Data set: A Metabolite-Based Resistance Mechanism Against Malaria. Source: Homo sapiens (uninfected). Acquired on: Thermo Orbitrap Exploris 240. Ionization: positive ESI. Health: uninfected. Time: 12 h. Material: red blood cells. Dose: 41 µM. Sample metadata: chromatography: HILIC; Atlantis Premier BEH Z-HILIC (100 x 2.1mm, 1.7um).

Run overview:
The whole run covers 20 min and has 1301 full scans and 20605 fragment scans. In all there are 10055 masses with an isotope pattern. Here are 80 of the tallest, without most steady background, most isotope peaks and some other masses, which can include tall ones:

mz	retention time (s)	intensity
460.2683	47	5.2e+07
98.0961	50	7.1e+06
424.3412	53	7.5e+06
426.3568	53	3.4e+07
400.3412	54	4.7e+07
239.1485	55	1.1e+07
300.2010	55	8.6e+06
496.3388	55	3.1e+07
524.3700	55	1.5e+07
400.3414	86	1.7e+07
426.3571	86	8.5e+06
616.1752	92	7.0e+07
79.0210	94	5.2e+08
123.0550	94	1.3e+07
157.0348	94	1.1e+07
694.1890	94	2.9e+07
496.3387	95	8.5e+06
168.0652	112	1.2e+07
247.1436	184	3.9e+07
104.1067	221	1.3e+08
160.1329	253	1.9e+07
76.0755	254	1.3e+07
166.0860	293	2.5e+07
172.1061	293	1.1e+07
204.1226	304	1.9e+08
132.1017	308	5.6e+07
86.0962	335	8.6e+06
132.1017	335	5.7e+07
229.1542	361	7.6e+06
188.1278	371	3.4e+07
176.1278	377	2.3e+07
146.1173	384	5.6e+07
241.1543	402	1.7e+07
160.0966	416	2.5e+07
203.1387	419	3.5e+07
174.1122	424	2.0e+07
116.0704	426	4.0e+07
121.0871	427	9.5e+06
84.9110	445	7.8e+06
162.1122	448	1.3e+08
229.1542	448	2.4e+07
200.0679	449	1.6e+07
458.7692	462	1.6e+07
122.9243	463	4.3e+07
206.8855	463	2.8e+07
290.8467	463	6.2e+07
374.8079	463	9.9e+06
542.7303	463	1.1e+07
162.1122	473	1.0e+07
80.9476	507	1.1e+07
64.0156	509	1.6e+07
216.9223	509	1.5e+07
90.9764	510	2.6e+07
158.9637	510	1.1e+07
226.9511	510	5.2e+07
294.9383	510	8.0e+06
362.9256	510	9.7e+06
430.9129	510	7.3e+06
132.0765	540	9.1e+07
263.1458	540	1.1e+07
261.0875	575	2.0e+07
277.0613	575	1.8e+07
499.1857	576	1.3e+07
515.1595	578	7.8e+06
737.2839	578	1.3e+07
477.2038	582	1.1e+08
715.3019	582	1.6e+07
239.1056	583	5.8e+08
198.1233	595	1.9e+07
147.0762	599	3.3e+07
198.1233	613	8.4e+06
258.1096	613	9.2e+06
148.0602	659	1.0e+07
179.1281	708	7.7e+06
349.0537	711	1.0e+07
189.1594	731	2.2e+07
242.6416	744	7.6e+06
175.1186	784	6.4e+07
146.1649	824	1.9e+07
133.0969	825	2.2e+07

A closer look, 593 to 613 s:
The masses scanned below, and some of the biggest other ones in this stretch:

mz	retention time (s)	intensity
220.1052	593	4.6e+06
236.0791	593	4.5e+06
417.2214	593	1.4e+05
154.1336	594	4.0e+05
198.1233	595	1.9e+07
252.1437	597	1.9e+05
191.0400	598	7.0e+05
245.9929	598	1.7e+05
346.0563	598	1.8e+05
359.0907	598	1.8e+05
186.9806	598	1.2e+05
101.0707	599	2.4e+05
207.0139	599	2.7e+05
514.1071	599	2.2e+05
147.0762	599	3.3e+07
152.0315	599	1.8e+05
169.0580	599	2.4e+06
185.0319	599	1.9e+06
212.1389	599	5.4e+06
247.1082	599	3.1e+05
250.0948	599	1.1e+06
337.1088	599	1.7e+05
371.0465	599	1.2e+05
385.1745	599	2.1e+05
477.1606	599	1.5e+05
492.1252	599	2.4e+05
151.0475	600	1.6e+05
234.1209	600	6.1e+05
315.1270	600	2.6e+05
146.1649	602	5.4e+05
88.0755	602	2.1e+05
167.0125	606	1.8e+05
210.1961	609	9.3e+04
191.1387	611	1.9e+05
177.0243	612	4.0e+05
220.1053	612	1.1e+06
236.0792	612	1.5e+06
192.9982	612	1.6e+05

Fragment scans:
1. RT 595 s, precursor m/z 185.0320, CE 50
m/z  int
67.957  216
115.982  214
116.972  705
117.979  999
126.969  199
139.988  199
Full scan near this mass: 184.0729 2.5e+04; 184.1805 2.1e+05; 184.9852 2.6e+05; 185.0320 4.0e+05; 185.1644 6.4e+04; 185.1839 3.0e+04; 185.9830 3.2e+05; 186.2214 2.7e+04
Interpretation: Likely inorganic or metal-containing ion. A better scan would help confirm this.

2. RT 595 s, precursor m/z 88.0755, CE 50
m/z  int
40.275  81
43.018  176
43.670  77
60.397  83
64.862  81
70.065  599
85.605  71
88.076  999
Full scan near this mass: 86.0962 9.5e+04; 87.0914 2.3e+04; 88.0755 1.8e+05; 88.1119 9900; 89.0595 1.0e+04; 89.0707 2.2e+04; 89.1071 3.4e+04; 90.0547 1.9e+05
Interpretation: Composition C4H10NO+; not identified further. May be an in-source fragment.
Annotated peaks: 88.076 C4H10NO+ (precursor); 70.065 C4H8N+ loss of H2O; 43.018 C2H3O+ loss of C2H7N

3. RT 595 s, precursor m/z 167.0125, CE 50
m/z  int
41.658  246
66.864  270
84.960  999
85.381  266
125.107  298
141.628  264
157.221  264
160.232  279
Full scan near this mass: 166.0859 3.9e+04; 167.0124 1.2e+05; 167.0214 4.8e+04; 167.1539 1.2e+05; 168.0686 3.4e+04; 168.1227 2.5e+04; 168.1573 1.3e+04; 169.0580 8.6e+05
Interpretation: Likely inorganic or metal-containing ion. A better scan would help confirm this. The spectrum may be mixed.

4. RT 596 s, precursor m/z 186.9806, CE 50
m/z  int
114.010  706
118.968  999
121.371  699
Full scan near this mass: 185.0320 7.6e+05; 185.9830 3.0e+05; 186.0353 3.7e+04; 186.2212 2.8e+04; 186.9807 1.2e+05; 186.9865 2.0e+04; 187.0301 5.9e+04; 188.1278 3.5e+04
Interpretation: Likely inorganic or metal-containing ion. A better scan would help confirm this. The spectrum may be mixed.

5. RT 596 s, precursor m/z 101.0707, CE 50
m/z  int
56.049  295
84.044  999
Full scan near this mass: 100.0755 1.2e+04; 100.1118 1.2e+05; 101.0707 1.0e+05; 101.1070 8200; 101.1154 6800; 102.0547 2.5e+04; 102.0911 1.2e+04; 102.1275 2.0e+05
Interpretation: Composition C4H9N2O+; not identified further.
Annotated peaks: 84.044 C4H6NO+ loss of NH3; 56.049 C3H6N+ loss of CH3NO

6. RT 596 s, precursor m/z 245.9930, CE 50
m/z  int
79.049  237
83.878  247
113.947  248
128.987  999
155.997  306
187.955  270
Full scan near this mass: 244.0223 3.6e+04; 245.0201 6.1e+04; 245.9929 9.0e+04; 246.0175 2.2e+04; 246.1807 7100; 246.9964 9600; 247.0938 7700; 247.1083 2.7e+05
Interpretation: Likely inorganic or metal-containing ion.

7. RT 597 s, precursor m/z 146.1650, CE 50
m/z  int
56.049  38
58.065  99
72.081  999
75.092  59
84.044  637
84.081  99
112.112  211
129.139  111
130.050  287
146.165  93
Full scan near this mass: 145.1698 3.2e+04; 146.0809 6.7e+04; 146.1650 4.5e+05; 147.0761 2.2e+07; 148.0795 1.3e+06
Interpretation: spermidine, NCCCCNCCCN; C7H19N3, [M+H]+. No standard was run. Some main peaks are unassigned, so the spectrum may be mixed.

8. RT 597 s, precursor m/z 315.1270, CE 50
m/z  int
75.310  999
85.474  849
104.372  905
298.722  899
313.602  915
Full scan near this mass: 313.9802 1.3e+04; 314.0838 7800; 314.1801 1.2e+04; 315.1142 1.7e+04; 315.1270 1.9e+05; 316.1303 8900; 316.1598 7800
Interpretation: Composition C10H20N4NaO6+; not identified further. Another ion of the same compound would help confirm this. Some main peaks are unassigned, so the spectrum may be mixed.

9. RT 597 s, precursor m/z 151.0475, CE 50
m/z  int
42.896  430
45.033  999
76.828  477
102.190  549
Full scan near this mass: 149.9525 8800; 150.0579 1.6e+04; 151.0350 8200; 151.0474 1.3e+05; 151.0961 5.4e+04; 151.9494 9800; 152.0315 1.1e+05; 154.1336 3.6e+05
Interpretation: Composition C5H8N2NaO2+; not identified further. Another ion of the same compound would help confirm this. Some main peaks are unassigned, so the spectrum may be mixed.

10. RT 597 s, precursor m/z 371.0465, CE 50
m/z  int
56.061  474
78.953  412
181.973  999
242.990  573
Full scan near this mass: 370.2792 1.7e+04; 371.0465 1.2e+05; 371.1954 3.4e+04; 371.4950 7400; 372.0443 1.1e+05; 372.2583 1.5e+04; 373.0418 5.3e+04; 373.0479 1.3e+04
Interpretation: Likely inorganic or metal-containing ion. A better scan would help confirm this.

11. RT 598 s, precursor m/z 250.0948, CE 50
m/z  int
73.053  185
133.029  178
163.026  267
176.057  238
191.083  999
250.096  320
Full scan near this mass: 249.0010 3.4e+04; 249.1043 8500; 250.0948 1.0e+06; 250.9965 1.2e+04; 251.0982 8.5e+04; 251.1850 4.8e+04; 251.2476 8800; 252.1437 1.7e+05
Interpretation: Composition C10H17KN3O2+; not identified further. Another ion of the same compound would help confirm this.

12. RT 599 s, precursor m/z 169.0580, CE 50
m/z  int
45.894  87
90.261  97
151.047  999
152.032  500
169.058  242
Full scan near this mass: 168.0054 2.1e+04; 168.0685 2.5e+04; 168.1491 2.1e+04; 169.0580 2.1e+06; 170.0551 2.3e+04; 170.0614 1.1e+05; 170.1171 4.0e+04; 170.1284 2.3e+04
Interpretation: [M+Na]+ of C5H10N2O3, probably Glutamine, NC(=O)CCC(N)C(=O)O. Likely class: Carboxylic acids and derivatives.
Structure candidates for C5H10N2O3 [M+Na]+, most likely first: Glutamine, NC(=O)CCC(N)C(=O)O: 80%; something else: 20%
Annotated peaks: 169.058 C5H10N2NaO3+ (precursor); 152.032 C5H7NNaO3+ loss of NH3; 151.047 C5H8N2NaO2+ loss of H2O

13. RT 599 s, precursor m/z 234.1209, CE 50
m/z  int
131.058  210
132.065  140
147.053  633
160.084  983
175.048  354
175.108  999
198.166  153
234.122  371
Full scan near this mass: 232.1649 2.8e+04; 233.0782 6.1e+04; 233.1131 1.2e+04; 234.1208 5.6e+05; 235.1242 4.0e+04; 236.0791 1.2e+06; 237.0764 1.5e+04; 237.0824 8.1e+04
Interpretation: Comes out with scan 11, and together they fit one molecule, C10H17N3O2, as [M+K]+ there and [M+Na]+ here. That would make the ion C10H17N3NaO2+.
Structure candidates for C10H17N3O2 [M+Na]+, most likely first: Cn1cncc1CC(C(=O)[O-])[N+](C)(C)C (in silico): 17%; something else: 83%
Annotated peaks: 234.122 C10H17N3NaO2+ (precursor); 175.048 C7H8N2NaO2+ loss of C3H9N; 160.084 C7H11N3Na+ loss of C3H6O2; 147.053 C6H8N2NaO+ loss of C4H9NO; 131.058 C6H8N2Na+

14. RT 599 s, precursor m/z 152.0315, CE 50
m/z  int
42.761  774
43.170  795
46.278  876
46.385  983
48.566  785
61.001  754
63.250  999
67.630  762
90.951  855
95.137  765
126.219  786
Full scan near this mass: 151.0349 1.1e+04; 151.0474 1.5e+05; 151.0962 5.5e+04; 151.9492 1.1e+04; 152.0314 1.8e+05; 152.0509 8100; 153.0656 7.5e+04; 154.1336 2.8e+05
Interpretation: Elutes with scan 12, whose fragments include this mass, so it may be a piece formed before the scan. From this scan alone: Composition C5H7NNaO3+; not identified further. Another ion of the same compound would help confirm this. Some main peaks are unassigned, so the spectrum may be mixed.

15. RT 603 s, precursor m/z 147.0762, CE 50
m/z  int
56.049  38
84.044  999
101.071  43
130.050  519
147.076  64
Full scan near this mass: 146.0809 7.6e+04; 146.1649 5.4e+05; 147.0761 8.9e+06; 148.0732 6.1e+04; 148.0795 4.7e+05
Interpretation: Elutes with scan 12, and the two masses fit one molecule, C5H10N2O3, as [M+Na]+ there and [M+H]+ here. Putatively Glutamine (C5H10N2O3, [M+H]+): N=C(O)CCC(N)C(=O)O.
Annotated peaks: 147.076 C5H11N2O3+ (precursor); 130.050 C5H8NO3+ loss of NH3; 101.071 C4H9N2O+ loss of CH2O2; 84.044 C4H6NO+ loss of CH5NO2; 56.049 C3H6N+ loss of C2H5NO3

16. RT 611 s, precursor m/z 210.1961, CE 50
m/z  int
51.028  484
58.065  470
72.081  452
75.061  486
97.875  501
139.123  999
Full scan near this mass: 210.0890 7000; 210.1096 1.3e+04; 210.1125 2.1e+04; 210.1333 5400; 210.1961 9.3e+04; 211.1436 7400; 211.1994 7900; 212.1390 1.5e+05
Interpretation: Tentative composition C12H24N3+. A better scan would help confirm this.
Annotated peaks: 139.123 C8H15N2+ loss of C4H9N; 72.081 C4H10N+; 58.065 C3H8N+

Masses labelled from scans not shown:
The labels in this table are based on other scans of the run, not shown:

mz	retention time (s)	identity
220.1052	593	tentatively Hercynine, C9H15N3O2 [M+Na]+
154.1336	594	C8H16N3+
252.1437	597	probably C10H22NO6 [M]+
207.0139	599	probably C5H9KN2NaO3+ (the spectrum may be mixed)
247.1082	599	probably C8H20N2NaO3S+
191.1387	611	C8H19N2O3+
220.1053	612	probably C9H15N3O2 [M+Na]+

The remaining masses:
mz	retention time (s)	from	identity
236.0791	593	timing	probably [M+K]+ of the molecule that gives 220.1052 (tentatively Hercynine)
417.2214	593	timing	probably [2M+Na]+ of the molecule that gives 220.1052 (tentatively Hercynine)
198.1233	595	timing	probably [M+H]+ of the molecule that gives 220.1052 (tentatively Hercynine)
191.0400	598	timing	probably [M+2Na-H]+ of the molecule that gives 147.0762 (putatively Glutamine)
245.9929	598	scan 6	probably an inorganic or metal-containing ion
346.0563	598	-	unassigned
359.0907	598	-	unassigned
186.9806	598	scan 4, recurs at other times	probably an inorganic or metal-containing ion (perhaps background, or a peak's tail)
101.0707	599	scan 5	C4H9N2O+
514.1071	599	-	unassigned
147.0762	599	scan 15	putatively Glutamine, C5H10N2O3 [M+H]+
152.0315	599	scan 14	probably C5H7NNaO3+ (the spectrum may be mixed)
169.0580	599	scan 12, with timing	probably [M+Na]+ of the molecule that gives 147.0762 (putatively Glutamine)
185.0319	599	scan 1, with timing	probably [M+K]+ of the molecule that gives 147.0762 (putatively Glutamine)
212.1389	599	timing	probably [M+H]+ of the molecule that gives 250.0948 (C10H17N3O2)
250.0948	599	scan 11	probably C10H17KN3O2+, which with 212.1389 and 234.1209 fits [M+K]+ of C10H17N3O2
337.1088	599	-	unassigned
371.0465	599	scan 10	probably an inorganic or metal-containing ion
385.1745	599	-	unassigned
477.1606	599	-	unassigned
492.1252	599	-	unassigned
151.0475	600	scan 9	probably C5H8N2NaO2+ (the spectrum may be mixed)
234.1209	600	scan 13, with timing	probably [M+Na]+ of the molecule that gives 250.0948 (C10H17N3O2)
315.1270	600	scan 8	probably C10H20N4NaO6+ (the spectrum may be mixed)
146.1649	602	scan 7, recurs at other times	likely spermidine, C7H19N3 [M+H]+ (the spectrum may be mixed) (perhaps background, or a peak's tail)
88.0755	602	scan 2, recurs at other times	C4H10NO+ (perhaps background, or a peak's tail)
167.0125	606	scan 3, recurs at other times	probably an inorganic or metal-containing ion (perhaps background, or a peak's tail)
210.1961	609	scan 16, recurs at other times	tentatively C12H24N3+ (perhaps background, or a peak's tail)
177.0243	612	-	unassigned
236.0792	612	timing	probably [M+K]+ of the molecule that gives 220.1053 (C9H15N3O2)
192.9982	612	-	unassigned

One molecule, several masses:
- At 593 s, 4 masses probably come from one molecule, tentatively Hercynine (C9H15N3O2): 220.1052 [M+Na]+, 198.1233 [M+H]+, 236.0791 [M+K]+ and 417.2214 [2M+Na]+.
- At 599 s, 4 masses probably come from one molecule, putatively Glutamine (C5H10N2O3): 147.0762 [M+H]+, 169.0580 [M+Na]+, 185.0319 [M+K]+ and 191.0400 [M+2Na-H]+.
- At 599 s, 3 masses probably come from one molecule, C10H17N3O2: 250.0948 [M+K]+, 212.1389 [M+H]+ and 234.1209 [M+Na]+.
- At 612 s, 2 masses probably come from one molecule, C9H15N3O2: 220.1053 [M+Na]+ and 236.0792 [M+K]+.